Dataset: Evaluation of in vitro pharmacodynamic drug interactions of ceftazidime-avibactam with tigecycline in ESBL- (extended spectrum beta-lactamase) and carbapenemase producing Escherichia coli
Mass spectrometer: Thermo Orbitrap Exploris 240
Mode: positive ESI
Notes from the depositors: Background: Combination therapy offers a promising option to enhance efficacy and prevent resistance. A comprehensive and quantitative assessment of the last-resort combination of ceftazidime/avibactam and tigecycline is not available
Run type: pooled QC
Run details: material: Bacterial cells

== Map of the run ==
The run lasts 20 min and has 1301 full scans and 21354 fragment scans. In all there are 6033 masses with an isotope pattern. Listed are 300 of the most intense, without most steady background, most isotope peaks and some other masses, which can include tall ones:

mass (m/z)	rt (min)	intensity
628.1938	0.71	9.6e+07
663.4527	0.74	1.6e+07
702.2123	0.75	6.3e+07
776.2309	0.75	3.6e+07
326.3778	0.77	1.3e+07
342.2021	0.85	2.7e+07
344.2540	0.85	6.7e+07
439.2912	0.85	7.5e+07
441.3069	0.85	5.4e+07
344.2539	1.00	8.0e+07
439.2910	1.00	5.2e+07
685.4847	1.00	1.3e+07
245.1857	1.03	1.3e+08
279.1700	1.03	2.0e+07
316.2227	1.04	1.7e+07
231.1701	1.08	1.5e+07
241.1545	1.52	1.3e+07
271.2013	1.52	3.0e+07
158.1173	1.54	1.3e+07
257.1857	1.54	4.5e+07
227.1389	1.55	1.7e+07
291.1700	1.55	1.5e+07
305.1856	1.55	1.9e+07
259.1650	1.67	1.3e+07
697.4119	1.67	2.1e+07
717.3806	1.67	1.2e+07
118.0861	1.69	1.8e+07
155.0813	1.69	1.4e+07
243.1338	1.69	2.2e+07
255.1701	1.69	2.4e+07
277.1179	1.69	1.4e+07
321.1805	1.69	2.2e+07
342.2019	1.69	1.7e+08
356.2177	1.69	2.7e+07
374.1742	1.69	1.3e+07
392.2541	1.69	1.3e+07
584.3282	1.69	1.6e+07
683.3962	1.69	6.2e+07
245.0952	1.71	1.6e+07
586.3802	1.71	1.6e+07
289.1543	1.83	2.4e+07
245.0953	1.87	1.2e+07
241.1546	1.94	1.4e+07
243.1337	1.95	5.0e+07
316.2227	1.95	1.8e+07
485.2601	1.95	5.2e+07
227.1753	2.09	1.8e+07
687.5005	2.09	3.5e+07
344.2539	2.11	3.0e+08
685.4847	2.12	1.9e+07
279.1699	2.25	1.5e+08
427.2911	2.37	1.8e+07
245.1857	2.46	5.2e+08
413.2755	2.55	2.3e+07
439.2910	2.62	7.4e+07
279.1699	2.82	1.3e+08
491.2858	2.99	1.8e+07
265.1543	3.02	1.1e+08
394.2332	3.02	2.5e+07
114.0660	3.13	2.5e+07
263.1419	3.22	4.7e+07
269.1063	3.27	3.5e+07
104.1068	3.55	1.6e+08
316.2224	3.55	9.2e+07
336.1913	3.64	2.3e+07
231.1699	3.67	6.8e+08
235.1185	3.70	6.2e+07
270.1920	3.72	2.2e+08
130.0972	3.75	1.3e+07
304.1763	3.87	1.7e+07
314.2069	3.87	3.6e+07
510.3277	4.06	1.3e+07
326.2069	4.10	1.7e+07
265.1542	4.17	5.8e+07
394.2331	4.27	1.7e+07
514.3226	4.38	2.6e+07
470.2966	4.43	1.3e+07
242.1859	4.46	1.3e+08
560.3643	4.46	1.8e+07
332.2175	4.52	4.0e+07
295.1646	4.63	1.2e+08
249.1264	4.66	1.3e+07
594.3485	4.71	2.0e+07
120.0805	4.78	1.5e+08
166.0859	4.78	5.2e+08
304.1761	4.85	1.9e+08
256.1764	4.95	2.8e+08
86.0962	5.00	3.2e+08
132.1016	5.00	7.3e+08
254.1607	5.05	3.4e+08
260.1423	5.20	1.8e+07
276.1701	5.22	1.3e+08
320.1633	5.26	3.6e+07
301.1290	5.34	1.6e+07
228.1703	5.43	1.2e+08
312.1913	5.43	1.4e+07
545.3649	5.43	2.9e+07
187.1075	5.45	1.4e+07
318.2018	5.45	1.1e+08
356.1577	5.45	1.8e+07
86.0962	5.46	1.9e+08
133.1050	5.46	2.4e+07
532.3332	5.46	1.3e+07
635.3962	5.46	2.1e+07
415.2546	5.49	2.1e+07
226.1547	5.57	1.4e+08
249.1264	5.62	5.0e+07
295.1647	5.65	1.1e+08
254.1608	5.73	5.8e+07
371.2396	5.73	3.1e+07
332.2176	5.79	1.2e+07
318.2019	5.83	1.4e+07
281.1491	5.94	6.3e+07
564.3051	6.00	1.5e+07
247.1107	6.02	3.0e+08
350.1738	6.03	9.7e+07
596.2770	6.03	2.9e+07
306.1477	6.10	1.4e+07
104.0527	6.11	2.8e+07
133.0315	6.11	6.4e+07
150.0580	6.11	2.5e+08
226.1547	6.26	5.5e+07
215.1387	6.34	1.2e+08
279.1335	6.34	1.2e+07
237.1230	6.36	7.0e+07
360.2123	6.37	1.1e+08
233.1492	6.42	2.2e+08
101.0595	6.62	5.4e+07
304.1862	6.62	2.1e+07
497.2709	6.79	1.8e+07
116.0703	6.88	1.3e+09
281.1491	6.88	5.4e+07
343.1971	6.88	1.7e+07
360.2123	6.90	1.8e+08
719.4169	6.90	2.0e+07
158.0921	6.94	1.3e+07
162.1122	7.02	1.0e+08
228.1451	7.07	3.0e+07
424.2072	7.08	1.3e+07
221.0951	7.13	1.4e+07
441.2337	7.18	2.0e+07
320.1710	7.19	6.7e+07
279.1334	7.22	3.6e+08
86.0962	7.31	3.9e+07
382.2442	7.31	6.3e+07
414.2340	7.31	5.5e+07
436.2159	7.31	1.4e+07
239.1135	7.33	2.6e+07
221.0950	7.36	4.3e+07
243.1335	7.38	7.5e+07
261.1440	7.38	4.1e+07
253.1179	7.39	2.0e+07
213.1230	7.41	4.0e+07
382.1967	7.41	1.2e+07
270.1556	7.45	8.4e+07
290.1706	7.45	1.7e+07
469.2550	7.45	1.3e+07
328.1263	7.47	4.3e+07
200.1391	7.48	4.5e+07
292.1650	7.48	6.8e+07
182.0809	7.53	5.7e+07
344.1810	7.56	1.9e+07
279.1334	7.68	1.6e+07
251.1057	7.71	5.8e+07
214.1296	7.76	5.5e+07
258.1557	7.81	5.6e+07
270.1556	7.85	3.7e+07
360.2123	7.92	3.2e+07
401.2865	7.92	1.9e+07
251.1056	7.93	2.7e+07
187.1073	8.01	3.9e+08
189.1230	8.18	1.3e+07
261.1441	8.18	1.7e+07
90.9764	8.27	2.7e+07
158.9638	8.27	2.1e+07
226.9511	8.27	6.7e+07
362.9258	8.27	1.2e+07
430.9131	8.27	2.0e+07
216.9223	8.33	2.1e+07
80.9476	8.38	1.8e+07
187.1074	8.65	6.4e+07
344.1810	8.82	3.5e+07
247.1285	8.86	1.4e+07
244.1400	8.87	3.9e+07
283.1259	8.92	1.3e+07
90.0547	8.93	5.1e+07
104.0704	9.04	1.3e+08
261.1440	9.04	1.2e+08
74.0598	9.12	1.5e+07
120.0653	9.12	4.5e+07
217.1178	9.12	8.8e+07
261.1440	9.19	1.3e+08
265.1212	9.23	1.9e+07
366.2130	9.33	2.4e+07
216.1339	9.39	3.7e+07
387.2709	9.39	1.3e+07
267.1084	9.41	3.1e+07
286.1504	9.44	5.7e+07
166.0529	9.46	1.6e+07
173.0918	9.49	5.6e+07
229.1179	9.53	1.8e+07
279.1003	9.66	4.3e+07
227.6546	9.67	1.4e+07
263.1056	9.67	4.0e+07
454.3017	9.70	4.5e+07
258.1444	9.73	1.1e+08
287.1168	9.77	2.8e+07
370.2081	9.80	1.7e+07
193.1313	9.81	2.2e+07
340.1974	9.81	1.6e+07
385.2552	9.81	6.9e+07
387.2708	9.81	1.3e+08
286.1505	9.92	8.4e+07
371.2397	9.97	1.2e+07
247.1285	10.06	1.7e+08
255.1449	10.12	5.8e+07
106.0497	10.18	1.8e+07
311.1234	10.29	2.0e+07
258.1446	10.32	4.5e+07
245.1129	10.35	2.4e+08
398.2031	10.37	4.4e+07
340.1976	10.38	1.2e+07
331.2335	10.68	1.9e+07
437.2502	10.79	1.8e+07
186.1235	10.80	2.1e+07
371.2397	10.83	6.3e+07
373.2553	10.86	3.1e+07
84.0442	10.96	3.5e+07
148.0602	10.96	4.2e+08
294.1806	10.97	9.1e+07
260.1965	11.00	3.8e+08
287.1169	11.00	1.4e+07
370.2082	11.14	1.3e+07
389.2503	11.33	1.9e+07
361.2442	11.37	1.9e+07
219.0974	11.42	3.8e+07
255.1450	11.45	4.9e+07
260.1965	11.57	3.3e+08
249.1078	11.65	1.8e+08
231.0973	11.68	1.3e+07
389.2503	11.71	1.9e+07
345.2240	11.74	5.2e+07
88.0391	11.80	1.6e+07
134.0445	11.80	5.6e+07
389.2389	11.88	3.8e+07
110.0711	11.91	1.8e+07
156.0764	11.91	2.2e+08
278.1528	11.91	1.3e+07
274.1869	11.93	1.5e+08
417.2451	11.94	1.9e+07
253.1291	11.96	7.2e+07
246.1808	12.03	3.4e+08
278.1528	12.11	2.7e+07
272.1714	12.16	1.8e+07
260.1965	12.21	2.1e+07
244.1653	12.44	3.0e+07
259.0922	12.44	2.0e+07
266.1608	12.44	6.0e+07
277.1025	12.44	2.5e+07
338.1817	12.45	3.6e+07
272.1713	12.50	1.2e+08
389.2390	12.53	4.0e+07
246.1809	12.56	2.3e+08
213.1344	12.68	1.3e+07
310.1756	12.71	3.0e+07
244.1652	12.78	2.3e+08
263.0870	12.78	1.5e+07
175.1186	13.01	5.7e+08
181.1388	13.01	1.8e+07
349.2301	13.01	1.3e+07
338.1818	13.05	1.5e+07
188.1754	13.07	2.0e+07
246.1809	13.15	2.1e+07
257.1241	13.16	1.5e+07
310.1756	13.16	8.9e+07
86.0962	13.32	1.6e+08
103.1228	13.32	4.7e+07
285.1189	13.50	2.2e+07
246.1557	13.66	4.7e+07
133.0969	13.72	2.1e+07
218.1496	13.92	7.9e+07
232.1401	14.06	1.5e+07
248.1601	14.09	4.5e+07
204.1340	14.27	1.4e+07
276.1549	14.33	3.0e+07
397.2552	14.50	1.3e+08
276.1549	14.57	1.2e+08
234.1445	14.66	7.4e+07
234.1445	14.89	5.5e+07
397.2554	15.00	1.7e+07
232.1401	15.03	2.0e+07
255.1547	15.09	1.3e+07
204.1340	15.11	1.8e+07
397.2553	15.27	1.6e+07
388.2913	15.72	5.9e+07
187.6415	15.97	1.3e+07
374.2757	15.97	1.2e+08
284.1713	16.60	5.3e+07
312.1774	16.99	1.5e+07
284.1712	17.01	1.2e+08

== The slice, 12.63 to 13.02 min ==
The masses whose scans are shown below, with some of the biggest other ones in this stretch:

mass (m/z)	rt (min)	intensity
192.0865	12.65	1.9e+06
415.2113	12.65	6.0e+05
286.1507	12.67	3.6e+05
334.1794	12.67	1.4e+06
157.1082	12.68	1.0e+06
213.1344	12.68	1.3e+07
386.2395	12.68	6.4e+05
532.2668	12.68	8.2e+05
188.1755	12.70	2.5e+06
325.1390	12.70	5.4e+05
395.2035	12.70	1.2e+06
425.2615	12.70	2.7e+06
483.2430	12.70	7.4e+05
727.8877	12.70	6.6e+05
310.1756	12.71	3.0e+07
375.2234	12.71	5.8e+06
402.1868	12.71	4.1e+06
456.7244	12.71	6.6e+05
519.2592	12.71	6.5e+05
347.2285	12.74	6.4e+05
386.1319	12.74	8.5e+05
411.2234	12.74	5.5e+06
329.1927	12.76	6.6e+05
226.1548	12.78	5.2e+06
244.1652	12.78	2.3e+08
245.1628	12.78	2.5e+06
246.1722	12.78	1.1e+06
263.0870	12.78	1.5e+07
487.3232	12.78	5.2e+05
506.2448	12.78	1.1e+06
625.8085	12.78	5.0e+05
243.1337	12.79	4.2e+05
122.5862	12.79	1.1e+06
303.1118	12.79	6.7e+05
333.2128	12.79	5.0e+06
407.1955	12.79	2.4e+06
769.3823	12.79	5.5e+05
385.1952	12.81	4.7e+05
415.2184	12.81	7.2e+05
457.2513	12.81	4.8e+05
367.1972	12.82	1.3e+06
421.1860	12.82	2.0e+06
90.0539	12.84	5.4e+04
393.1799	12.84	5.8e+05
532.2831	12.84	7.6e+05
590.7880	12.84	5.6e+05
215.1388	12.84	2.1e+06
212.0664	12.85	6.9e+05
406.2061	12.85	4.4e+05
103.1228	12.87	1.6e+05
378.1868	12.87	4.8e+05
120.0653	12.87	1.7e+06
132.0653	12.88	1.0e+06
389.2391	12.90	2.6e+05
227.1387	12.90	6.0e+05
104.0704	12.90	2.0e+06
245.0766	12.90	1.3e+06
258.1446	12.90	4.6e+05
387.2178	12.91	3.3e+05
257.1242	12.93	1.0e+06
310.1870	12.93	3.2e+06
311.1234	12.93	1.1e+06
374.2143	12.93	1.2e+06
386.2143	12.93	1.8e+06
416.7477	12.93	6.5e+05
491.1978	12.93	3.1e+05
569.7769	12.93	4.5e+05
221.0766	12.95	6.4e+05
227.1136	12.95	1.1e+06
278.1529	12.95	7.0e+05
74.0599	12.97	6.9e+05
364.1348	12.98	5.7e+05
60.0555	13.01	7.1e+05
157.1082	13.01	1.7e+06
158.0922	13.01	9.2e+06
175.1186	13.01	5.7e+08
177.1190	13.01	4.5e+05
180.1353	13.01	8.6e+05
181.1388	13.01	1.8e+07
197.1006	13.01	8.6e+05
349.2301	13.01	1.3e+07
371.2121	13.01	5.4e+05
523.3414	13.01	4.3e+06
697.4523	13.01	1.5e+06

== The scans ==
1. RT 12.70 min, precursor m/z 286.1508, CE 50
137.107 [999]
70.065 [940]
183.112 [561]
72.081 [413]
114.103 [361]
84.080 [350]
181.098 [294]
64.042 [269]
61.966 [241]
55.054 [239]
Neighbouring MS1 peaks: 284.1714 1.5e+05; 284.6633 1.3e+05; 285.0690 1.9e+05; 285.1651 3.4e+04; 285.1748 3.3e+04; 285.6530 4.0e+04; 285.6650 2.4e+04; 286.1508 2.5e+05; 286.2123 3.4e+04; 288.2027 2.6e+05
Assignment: Ion formula probably C11H20N5O4+. (p = 0.80).
Assigned peaks:
55.054 = C4H7+
70.065 = C4H8N+
72.081 = C4H10N+
84.080 = C5H10N+
114.103 = C5H12N3+
137.107 = C8H13N2+
181.098 = C9H13N2O2+
183.112 = C9H15N2O2+

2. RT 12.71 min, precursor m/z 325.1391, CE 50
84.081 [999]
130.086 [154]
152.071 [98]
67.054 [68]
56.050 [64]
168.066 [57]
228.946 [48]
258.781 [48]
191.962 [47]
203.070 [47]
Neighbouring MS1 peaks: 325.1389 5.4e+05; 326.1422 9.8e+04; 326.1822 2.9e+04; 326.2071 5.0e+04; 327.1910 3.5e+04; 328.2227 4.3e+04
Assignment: Ion formula probably C15H21N2O6+. (p = 0.68).
Assigned peaks:
56.050 = C3H6N+
67.054 = C5H7+
84.081 = C5H10N+
130.086 = C6H12NO2+
152.071 = C8H10NO2+
168.066 = C8H10NO3+
203.070 = C12H11O3+

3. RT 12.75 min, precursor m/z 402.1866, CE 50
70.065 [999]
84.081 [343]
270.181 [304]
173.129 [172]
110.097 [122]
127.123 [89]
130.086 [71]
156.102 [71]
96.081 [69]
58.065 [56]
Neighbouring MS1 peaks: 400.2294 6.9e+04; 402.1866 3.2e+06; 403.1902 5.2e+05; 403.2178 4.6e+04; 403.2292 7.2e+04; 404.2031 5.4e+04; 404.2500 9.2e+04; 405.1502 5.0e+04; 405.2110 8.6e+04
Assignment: Level 4: C17H27N3O8 | [M+H]+.
Assigned peaks:
58.065 = C3H8N+
70.065 = C4H8N+
84.081 = C5H10N+
96.081 = C6H10N+
110.097 = C7H12N+
127.123 = C7H15N2+
130.086 = C6H12NO2+
156.102 = C8H14NO2+
173.129 = C8H17N2O2+
270.181 = C13H24N3O3+

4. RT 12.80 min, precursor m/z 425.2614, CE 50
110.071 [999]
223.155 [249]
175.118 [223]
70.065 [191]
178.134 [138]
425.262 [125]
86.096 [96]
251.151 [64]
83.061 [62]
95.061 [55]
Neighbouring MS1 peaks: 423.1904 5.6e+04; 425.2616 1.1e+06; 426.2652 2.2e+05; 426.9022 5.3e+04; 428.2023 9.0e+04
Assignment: [M+H]+ of C18H32N8O4; a weak lead is CC(C)CC(NC(=O)C(N)Cc1cnc[nH]1)C(=O)NC(CCCN=C(N)N)C(=O)O or something close to it. (p = 0.53). Likely class: Polypeptides.
Assigned peaks:
70.065 = C4H8N+
83.061 = C4H7N2+
86.096 = C5H12N+
95.061 = C5H7N2+
110.071 = C5H8N3+
175.118 = C6H15N4O2+
178.134 = C10H16N3+
223.155 = C11H19N4O+
425.262 = precursor
Ranked candidates for C18H32N8O4 [M+H]+:
CC(C)CC(NC(=O)C(N)Cc1cnc[nH]1)C(=O)NC(CCCN=C(N)N)C(=O)O 0.17
histidylisoleucylarginine, CCC(C)C(NC(=O)C(N)Cc1cnc[nH]1)C(=O)NC(CCCN=C(N)N)C(=O)O 0.11
something else 0.72

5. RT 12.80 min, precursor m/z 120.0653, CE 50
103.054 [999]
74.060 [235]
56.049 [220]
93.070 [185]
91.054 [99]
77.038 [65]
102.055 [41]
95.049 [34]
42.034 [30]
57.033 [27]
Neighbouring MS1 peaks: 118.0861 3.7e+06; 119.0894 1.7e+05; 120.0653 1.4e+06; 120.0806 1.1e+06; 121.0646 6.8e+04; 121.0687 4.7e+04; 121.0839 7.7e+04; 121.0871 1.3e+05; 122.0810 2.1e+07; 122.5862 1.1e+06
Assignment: Ion formula C4H10NO3+; adduct and structure open.

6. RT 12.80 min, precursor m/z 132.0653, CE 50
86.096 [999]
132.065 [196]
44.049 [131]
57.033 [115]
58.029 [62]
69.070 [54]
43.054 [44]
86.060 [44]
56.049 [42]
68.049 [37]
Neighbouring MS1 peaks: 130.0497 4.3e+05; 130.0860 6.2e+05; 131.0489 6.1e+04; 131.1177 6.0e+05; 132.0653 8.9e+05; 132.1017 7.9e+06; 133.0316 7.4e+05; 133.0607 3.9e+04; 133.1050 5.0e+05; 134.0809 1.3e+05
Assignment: Ion formula C5H10NO3+; adduct and structure open. Some main peaks are unassigned, so the spectrum may be mixed. The spectrum may be mixed.

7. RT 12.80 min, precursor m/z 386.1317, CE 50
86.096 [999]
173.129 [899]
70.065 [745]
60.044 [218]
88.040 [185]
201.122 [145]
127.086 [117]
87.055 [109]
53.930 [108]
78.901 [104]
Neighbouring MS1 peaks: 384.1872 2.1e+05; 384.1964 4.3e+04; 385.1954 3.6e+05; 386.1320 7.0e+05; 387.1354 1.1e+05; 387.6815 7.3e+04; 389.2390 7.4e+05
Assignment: C12H25N3O9P+; most likely C12H24N3O9P as [M+H]+. No structure assigned. (p = 0.76).
Assigned peaks:
60.044 = C2H6NO+
70.065 = C4H8N+
86.096 = C5H12N+
87.055 = C3H7N2O+
88.040 = C3H6NO2+
127.086 = C6H11N2O+
173.129 = C8H17N2O2+
201.122 = C9H17N2O3+
Ranked candidates for C12H24N3O9P [M+H]+:
CC(C)CC(NC(=O)C(N)CO)C(=O)NC(COP(=O)(O)O)C(=O)O (in silico) 0.07
CCC(C)C(NC(=O)C(N)CO)C(=O)NC(COP(=O)(O)O)C(=O)O (in silico) 0.04
something else 0.89

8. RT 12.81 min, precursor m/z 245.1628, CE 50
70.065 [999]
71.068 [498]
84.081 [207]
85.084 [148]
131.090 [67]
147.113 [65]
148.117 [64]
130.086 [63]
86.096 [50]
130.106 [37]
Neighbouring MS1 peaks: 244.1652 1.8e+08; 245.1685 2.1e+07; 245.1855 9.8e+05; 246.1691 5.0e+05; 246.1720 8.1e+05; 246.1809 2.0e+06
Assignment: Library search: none. No confident formula. Small ions: 130.086 C6H12NO2+, 86.096 C5H12N+, 84.081 C5H10N+, 70.065 C4H8N+. Commonly read as 84.081 (lysine or pipecolate immonium), 70.065 (proline immonium), though other structures fit. The spectrum may be mixed.

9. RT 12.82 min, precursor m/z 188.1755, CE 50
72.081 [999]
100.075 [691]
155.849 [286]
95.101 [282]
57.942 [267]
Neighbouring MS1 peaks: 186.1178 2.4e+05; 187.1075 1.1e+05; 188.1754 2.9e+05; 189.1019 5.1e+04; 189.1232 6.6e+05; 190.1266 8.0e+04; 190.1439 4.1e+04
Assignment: C9H22N3O+; most likely C9H21N3O as [M+H]+. No structure assigned. (p = 0.88).
Assigned peaks:
72.081 = C4H10N+
100.075 = C5H10NO+

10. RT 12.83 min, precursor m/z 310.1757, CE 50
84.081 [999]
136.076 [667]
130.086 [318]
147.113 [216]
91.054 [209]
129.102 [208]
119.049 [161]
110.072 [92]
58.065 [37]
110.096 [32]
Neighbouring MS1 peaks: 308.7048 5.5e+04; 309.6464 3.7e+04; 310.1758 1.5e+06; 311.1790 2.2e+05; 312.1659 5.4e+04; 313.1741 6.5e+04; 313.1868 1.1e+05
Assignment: Likely tyrosyllysine, NCCCCC(NC(=O)C(N)Cc1ccc(O)cc1)C(=O)O or a close isomer (C15H23N3O4, [M+H]+). (p = 0.73). Likely class: Carboxylic acids and derivatives.
Assigned peaks:
84.081 = C5H10N+
91.054 = C7H7+
110.072 = C5H8N3+
119.049 = C8H7O+
129.102 = C6H13N2O+
130.086 = C6H12NO2+
136.076 = C8H10NO+
147.113 = C6H15N2O2+

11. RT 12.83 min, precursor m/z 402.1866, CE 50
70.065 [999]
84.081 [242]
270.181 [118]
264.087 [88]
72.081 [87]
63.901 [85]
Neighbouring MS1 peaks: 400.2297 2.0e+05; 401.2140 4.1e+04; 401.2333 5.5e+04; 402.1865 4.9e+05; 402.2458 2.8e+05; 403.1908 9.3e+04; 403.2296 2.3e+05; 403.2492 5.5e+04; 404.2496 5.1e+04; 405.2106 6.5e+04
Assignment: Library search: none. Ranked ion formulas (unconfirmed): C17H28N3O8+ 0.86. Top candidate: [M+H]+ of C17H27N3O8. Under C17H28N3O8+: assigned product ions: 270.181 C13H24N3O3+, 84.081 C5H10N+, 72.081 C4H10N+, 70.065 C4H8N+.

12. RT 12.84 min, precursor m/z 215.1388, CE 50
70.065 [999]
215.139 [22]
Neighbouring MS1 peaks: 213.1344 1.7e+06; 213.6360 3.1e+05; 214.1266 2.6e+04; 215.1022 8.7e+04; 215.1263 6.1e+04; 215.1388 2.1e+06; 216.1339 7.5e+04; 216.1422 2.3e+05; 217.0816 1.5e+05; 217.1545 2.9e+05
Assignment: Likely H-Pro-Val-OH, CC(C)C(NC(=O)C1CCCN1)C(=O)O or a close isomer (C10H18N2O3, [M+H]+). (p = 0.78). Likely class: Carboxylic acids and derivatives.
Assigned peaks:
70.065 = C4H8N+
215.139 = precursor

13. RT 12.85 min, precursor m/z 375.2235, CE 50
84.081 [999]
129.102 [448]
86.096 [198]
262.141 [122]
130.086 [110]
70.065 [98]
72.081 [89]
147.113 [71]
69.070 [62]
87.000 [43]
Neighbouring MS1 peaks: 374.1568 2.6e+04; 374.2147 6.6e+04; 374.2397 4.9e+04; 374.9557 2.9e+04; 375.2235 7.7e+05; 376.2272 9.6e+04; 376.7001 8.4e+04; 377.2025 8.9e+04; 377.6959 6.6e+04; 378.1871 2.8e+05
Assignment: C16H31N4O6+; most likely C16H30N4O6 as [M+H]+. No structure assigned. (p = 0.99).
Assigned peaks:
69.070 = C5H9+
70.065 = C4H8N+
72.081 = C4H10N+
84.081 = C5H10N+
86.096 = C5H12N+
129.102 = C6H13N2O+
130.086 = C6H12NO2+
147.113 = C6H15N2O2+
Ranked candidates for C16H30N4O6 [M+H]+:
isoleucylaspartyllysine, CCC(C)C(N)C(=O)NC(CC(=O)O)C(=O)NC(CCCCN)C(=O)O 0.24
leucylaspartyllysine, CC(C)CC(N)C(=O)NC(CC(=O)O)C(=O)NC(CCCCN)C(=O)O 0.07
something else 0.69

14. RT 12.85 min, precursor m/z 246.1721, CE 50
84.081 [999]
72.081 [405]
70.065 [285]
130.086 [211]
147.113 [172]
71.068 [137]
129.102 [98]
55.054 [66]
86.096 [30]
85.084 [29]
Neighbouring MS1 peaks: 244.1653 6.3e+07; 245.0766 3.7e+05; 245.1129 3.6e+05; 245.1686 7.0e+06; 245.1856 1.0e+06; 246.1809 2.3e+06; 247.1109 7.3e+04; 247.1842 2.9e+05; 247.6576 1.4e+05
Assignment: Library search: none. No confident formula. Small ions: 84.081 C5H10N+, 72.081 C4H10N+, 70.065 C4H8N+, 55.054 C4H7+. Commonly read as 84.081 (lysine or pipecolate immonium), 70.065 (proline immonium), though other structures fit. The spectrum may be mixed.

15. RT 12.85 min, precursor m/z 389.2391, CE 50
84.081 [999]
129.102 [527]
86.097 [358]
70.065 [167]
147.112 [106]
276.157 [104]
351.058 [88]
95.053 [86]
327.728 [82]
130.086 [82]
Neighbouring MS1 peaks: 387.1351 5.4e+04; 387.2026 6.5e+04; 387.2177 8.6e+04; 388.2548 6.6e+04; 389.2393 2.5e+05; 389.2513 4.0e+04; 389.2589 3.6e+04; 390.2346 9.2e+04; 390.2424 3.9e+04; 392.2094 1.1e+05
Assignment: [M+H]+ of C17H32N4O6; a weak lead is Lys-Ile-Glu, CCC(C)C(NC(=O)C(N)CCCCN)C(=O)NC(CCC(=O)O)C(=O)O or something close to it. (p = 0.50). Likely class: Polypeptides.
Assigned peaks:
70.065 = C4H8N+
84.081 = C5H10N+
86.097 = C5H12N+
129.102 = C6H13N2O+
130.086 = C6H12NO2+
147.112 = C6H15N2O2+
Ranked candidates for C17H32N4O6 [M+H]+:
Lys-Ile-Glu, CCC(C)C(NC(=O)C(N)CCCCN)C(=O)NC(CCC(=O)O)C(=O)O 0.30
Lys-Leu-Glu, CC(C)CC(NC(=O)C(N)CCCCN)C(=O)NC(CCC(=O)O)C(=O)O 0.11
something else 0.59

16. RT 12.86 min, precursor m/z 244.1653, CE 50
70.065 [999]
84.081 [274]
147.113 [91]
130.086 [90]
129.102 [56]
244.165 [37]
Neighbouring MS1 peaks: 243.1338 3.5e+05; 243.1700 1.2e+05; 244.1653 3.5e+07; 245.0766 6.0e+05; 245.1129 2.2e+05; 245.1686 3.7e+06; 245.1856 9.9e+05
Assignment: [M+H]+ of C11H21N3O3; a weak lead is Lysylproline, NCCCCC(N)C(=O)N1CCCC1C(=O)O or something close to it. (p = 0.50). Likely class: Carboxylic acids and derivatives.
Assigned peaks:
70.065 = C4H8N+
84.081 = C5H10N+
129.102 = C6H13N2O+
130.086 = C6H12NO2+
147.113 = C6H15N2O2+
244.165 = precursor
Ranked candidates for C11H21N3O3 [M+H]+:
Lysylproline, NCCCCC(N)C(=O)N1CCCC1C(=O)O 0.17
prolyllysine, NCCCCC(NC(=O)C1CCCN1)C(=O)O 0.14
something else 0.69

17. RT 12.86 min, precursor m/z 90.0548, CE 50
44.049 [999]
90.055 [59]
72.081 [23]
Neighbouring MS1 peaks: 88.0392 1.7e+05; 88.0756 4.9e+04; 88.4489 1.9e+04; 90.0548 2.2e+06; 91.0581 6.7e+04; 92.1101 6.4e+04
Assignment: Tentatively Alanine, CC(N)C(=O)O (C3H7NO2, [M+H]+). (p = 0.51). Likely class: Carboxylic acids and derivatives.
Assigned peaks:
44.049 = C2H6N+
90.055 = precursor
Ranked candidates for C3H7NO2 [M+H]+:
Alanine, CC(N)C(=O)O 0.51
Sarcosine, CNCC(=O)O 0.13
something else 0.36

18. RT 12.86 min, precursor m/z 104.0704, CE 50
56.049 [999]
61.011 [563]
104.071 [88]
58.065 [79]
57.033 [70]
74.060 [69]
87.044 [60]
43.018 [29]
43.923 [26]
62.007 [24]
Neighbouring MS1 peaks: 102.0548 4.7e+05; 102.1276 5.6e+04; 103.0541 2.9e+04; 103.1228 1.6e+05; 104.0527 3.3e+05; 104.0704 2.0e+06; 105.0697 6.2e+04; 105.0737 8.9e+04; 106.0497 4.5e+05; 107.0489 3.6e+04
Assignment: C4H10NO2+; most likely C4H9NO2 as [M+H]+. No structure assigned. (p = 0.86).
Assigned peaks:
56.049 = C3H6N+
57.033 = C3H5O+
58.065 = C3H8N+
74.060 = C3H8NO+
87.044 = C4H7O2+
104.071 = precursor
Ranked candidates for C4H9NO2 [M+H]+:
(3-aminooxetan-3-yl)methanol, NC1(CO)COC1 0.11
something else 0.89

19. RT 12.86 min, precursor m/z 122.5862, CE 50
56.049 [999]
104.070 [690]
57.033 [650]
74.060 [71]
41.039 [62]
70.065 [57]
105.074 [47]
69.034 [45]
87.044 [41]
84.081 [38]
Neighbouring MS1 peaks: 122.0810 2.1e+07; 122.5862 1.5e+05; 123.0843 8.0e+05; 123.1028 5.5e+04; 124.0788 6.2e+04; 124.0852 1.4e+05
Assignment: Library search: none. No confident formula. The spectrum may be mixed.

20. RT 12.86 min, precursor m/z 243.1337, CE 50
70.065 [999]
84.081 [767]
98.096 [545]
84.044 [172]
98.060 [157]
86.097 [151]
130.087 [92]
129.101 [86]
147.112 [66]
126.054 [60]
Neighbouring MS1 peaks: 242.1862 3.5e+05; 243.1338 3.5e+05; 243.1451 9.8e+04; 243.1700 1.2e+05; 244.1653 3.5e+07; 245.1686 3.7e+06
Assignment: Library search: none. No confident formula. Small ions: 147.112 C6H15N2O2+, 98.096 C6H12N+, 98.060 C5H8NO+, 86.097 C5H12N+, 84.081 C5H10N+, 84.044 C4H6NO+, 70.065 C4H8N+. Commonly read as 86.097 (leucine or isoleucine immonium), 84.081 (lysine or pipecolate immonium), 84.044 (glutamate or glutamine fragment), though other structures fit.

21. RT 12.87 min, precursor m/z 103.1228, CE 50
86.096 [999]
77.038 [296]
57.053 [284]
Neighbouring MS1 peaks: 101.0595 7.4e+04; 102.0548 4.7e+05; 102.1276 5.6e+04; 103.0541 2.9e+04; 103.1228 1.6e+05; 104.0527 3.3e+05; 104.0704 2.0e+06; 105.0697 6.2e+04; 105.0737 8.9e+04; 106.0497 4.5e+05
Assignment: Likely Cadaverine, NCCCCCN (C5H14N2, [M+H]+). (p = 0.83). Likely class: Organonitrogen compounds.
Assigned peaks:
86.096 = C5H12N+
Ranked candidates for C5H14N2 [M+H]+:
Cadaverine, NCCCCCN 0.83
something else 0.17

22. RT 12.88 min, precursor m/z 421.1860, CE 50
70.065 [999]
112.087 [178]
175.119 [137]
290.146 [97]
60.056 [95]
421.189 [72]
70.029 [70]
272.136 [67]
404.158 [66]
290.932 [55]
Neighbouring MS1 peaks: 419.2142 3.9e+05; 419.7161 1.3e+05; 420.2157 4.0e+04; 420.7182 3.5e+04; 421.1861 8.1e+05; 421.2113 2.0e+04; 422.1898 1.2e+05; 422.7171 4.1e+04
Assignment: [M+H]+ of C15H28N6O6S; a weak lead is Arg-Asp-Met, CSCCC(NC(=O)C(CC(=O)O)NC(=O)C(N)CCCN=C(N)N)C(=O)O or something close to it. (p = 0.58). Likely class: Polypeptides.
Assigned peaks:
70.029 = C3H4NO+
70.065 = C4H8N+
112.087 = C5H10N3+
175.119 = C6H15N4O2+
290.146 = C10H20N5O5+
421.189 = precursor

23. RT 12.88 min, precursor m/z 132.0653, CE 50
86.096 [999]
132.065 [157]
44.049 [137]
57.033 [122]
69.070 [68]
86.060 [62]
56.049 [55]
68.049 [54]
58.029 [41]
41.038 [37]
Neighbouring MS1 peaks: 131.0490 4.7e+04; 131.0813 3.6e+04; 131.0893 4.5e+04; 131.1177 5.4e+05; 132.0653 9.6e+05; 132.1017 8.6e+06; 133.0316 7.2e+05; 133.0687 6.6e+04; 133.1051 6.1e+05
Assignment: Ion formula C5H10NO3+; adduct and structure open. Some main peaks are unassigned, so the spectrum may be mixed. The spectrum may be mixed.

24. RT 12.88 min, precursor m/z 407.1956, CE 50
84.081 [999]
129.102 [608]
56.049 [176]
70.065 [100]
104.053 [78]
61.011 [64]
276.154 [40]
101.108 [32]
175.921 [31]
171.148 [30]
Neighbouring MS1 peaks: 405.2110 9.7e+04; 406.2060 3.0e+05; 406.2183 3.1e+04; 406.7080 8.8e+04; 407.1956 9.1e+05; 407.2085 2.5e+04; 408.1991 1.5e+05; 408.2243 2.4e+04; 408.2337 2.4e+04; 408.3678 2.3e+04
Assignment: [M+H]+ of C16H30N4O6S; a weak lead is Lys-Glu-Met, CSCCC(NC(=O)C(CCC(=O)O)NC(=O)C(N)CCCCN)C(=O)O or something close to it. (p = 0.61). Likely class: Polypeptides.
Assigned peaks:
56.049 = C3H6N+
61.011 = C2H5S+
70.065 = C4H8N+
84.081 = C5H10N+
104.053 = C4H10NS+
129.102 = C6H13N2O+
276.154 = C15H22N3S+

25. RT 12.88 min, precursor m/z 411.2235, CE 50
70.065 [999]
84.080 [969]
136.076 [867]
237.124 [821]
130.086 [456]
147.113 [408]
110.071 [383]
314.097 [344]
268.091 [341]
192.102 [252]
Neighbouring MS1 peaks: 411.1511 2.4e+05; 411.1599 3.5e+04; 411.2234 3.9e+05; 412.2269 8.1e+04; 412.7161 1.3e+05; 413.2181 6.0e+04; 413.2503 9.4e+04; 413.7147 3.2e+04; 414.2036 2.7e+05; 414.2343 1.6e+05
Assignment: [M+H]+ of C19H30N4O6; a weak lead is Thr-Tyr-Lys, CC(O)C(N)C(=O)NC(Cc1ccc(O)cc1)C(=O)NC(CCCCN)C(=O)O or something close to it. (p = 0.52). Likely class: Polypeptides.
Assigned peaks:
70.065 = C4H8N+
84.080 = C5H10N+
110.071 = C5H8N3+
130.086 = C6H12NO2+
136.076 = C8H10NO+
147.113 = C6H15N2O2+
192.102 = C11H14NO2+
237.124 = C12H17N2O3+

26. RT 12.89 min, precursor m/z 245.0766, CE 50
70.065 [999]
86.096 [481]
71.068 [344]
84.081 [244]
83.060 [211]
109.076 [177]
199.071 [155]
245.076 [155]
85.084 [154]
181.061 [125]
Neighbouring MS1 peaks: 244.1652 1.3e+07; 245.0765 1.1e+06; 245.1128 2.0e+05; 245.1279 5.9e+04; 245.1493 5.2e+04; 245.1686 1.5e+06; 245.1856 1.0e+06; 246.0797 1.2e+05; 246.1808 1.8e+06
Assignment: C9H13N2O6+; most likely C9H12N2O6 as [M+H]+. No structure assigned. (p = 0.79) Likely class: Carboxylic acids and derivatives. The spectrum may be mixed.
Assigned peaks:
70.065 = C4H8N+
83.060 = C4H7N2+
84.081 = C5H10N+
109.076 = C6H9N2+
181.061 = C8H9N2O3+
199.071 = C8H11N2O4+
245.076 = precursor

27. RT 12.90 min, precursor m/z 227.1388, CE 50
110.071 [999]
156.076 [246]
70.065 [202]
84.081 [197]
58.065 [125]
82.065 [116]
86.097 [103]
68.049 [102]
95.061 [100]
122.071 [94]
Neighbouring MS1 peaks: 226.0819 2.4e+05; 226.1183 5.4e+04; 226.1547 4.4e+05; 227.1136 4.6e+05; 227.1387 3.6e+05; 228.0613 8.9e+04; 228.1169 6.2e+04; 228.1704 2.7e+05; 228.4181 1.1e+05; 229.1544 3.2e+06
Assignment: C11H19N2O3+; most likely C11H18N2O3 as [M+H]+. No structure assigned. Some main peaks are unassigned, so the spectrum may be mixed. The spectrum may be mixed.

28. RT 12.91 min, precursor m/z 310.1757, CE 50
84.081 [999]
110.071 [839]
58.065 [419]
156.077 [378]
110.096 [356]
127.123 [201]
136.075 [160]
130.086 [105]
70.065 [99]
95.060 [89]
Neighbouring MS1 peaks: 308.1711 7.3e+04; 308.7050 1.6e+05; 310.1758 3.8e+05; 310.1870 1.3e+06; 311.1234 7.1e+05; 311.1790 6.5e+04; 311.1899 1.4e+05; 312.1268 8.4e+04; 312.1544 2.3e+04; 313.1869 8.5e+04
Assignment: C15H24N3O4+; most likely C15H23N3O4 as [M+H]+. No structure assigned. This scan alone may not settle the call. (p = 0.73) The spectrum may be mixed.
Assigned peaks:
58.065 = C3H8N+
70.065 = C4H8N+
84.081 = C5H10N+
95.060 = C5H7N2+
110.071 = C5H8N3+
110.096 = C7H12N+
127.123 = C7H15N2+
130.086 = C6H12NO2+
136.075 = C8H10NO+
156.077 = C6H10N3O2+

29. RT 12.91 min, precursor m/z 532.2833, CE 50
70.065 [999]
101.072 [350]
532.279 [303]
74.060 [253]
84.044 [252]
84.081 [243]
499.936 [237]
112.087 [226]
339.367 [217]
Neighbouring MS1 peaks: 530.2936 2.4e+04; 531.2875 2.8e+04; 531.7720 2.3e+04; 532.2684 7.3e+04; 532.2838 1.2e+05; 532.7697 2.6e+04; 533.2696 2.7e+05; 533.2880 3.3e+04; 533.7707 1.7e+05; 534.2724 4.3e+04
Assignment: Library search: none. No confident formula. Small ions: 84.081 C5H10N+, 74.060 C3H8NO+, 70.065 C4H8N+. Commonly read as 84.081 (lysine or pipecolate immonium), 70.065 (proline immonium), though other structures fit.

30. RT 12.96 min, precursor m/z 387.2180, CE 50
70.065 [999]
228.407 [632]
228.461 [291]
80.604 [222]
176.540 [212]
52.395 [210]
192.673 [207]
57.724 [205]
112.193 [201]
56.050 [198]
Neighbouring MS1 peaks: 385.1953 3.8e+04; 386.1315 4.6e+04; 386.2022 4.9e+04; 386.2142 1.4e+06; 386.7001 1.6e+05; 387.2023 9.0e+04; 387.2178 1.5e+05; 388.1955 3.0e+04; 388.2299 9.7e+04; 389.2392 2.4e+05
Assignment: Ion formula probably C15H28N7O5+. The selected precursor is its M+1 isotope peak.

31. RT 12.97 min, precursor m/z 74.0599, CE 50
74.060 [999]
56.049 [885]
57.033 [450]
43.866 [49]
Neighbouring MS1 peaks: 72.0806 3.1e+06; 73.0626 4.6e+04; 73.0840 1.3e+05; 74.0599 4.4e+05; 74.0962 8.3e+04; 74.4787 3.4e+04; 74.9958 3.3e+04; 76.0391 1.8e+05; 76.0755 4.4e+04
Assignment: C3H8NO+; most likely C3H7NO as [M+H]+. No structure assigned. (p = 0.89).
Assigned peaks:
56.049 = C3H6N+
57.033 = C3H5O+
74.060 = precursor
Ranked candidates for C3H7NO [M+H]+:
Aminoacetone, CC(=O)CN 0.39
Propanamide, CCC(N)=O 0.09
2-aminoprop-2-en-1-ol, C=C(N)CO 0.03
something else 0.49

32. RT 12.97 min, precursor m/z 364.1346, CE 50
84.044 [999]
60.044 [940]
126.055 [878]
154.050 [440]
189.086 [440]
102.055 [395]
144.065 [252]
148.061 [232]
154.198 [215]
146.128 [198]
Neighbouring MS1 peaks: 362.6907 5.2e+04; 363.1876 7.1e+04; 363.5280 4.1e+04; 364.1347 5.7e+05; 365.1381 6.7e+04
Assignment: [M+H]+ of C13H21N3O9; a weak lead is Ser-Glu-Glu, NC(CO)C(=O)NC(CCC(=O)O)C(=O)NC(CCC(=O)O)C(=O)O or something close to it. (p = 0.61).
Assigned peaks:
60.044 = C2H6NO+
84.044 = C4H6NO+
102.055 = C4H8NO2+
126.055 = C6H8NO2+
144.065 = C6H10NO3+
146.128 = C6H16N3O+
148.061 = C5H10NO4+
154.050 = C7H8NO3+
189.086 = C7H13N2O4+

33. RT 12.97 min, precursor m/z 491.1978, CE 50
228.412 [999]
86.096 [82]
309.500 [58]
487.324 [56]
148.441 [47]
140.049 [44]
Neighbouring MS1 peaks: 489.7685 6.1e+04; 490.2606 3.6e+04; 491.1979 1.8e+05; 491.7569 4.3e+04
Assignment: Ion formula C19H31N4O11+; adduct and structure open. This scan alone may not settle the call. Some main peaks are unassigned, so the spectrum may be mixed.

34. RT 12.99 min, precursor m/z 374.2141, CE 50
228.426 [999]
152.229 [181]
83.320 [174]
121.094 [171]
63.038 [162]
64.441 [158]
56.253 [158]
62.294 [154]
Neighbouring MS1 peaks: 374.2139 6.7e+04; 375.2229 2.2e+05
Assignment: Ion formula probably C14H28N7O5+. This scan alone may not settle the call. Some main peaks are unassigned, so the spectrum may be mixed.

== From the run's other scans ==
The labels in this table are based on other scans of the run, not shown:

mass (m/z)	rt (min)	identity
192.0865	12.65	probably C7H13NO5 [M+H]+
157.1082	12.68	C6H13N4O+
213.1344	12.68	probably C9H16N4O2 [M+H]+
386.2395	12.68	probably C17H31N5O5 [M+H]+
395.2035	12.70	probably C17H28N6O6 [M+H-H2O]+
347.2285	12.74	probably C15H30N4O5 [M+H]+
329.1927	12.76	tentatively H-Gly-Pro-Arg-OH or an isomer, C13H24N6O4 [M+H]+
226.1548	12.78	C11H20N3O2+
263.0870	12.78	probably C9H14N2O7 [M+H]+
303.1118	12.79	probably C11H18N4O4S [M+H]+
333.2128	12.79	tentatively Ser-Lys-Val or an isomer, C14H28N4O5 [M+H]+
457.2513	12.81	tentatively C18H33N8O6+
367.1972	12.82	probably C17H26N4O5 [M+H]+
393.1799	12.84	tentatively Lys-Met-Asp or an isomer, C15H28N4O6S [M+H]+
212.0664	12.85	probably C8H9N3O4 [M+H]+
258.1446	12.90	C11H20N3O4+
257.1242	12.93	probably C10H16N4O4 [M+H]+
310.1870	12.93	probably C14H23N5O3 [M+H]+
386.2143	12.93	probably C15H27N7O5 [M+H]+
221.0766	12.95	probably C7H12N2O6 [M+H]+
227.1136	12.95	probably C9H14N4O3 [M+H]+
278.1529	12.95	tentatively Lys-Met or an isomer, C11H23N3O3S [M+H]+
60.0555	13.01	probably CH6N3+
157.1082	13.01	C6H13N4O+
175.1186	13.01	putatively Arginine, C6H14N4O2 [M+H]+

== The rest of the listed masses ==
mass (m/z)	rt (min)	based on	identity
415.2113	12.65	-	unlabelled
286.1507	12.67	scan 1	tentatively C11H20N5O4+
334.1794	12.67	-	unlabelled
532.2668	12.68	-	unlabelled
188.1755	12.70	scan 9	probably C9H21N3O [M+H]+
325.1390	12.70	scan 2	tentatively C15H21N2O6+
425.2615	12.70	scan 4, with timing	tentatively CC(C)CC(NC(=O)C(N)Cc1cnc[nH]1)C(=O)NC(CCCN=C(N)N)C(=O)O or an isomer, C18H32N8O4 [M+H]+, though it may just be [2M+H]+ of the molecule that gives 213.1344 (C9H16N4O2)
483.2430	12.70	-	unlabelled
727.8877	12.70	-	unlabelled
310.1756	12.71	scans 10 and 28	likely tyrosyllysine or an isomer, C15H23N3O4 [M+H]+
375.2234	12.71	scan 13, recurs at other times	probably C16H30N4O6 [M+H]+ (perhaps background, or a peak's tail)
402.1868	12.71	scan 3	probably C17H27N3O8 [M+H]+
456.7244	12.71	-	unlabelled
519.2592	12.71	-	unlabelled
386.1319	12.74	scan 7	probably C12H24N3O9P [M+H]+
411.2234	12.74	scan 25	tentatively Thr-Tyr-Lys or an isomer, C19H30N4O6 [M+H]+
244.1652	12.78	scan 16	tentatively Lysylproline or an isomer, C11H21N3O3 [M+H]+
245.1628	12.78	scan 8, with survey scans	probably an isotope peak of 244.1652
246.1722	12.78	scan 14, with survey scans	probably an isotope peak of 244.1652
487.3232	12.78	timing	probably [2M+H]+ of the molecule that gives 244.1652 (tentatively Lysylproline or an isomer)
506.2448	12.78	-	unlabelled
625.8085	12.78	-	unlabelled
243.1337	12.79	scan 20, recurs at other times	unlabelled (perhaps background, or a peak's tail)
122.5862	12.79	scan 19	unlabelled
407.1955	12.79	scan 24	tentatively Lys-Glu-Met or an isomer, C16H30N4O6S [M+H]+
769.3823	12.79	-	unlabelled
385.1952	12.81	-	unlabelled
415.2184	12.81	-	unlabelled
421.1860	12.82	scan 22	tentatively Arg-Asp-Met or an isomer, C15H28N6O6S [M+H]+
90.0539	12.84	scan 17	tentatively Alanine, C3H7NO2 [M+H]+
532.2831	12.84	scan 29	unlabelled
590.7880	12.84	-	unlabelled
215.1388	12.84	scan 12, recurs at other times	likely H-Pro-Val-OH or an isomer, C10H18N2O3 [M+H]+ (perhaps background, or a peak's tail)
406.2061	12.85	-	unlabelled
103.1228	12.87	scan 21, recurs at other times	likely Cadaverine, C5H14N2 [M+H]+ (perhaps background, or a peak's tail)
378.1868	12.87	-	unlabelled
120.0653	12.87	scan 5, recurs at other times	probably C4H10NO3+ (perhaps background, or a peak's tail)
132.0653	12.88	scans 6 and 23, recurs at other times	probably C5H10NO3+ (the spectrum may be mixed) (perhaps background, or a peak's tail)
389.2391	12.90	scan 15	tentatively Lys-Ile-Glu or an isomer, C17H32N4O6 [M+H]+
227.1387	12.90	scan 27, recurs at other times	probably C11H18N2O3 [M+H]+ (the spectrum may be mixed) (perhaps background, or a peak's tail)
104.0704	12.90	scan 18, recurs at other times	probably C4H9NO2 [M+H]+ (perhaps background, or a peak's tail)
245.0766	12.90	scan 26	probably C9H12N2O6 [M+H]+ (the spectrum may be mixed)
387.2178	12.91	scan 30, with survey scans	probably an isotope peak of 386.2143
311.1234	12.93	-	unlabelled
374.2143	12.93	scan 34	tentatively C14H28N7O5+ (the spectrum may be mixed)
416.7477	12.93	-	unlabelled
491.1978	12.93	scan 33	probably C19H31N4O11+ (the spectrum may be mixed)
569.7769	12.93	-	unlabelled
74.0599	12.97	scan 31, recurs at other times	probably C3H7NO [M+H]+ (perhaps background, or a peak's tail)
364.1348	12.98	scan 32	tentatively Ser-Glu-Glu or an isomer, C13H21N3O9 [M+H]+
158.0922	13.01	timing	probably [M+H-NH3]+ of the molecule that gives 175.1186 (putatively Arginine)
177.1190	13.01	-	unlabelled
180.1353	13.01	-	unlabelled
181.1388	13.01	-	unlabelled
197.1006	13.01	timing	probably [M+Na]+ of the molecule that gives 175.1186 (putatively Arginine)
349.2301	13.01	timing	probably [2M+H]+ of the molecule that gives 175.1186 (putatively Arginine)
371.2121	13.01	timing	probably [2M+Na]+ of the molecule that gives 175.1186 (putatively Arginine)
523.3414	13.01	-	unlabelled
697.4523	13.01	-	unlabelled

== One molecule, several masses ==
- At 12.78 min, 2 masses probably come from one molecule, tentatively Lysylproline or an isomer (C11H21N3O3): 244.1652 [M+H]+ and 487.3232 [2M+H]+.
- At 13.01 min, 5 masses probably come from one molecule, putatively Arginine (C6H14N4O2): 175.1186 [M+H]+, 197.1006 [M+Na]+, 349.2301 [2M+H]+, 371.2121 [2M+Na]+ and 158.0922 [M+H-NH3]+.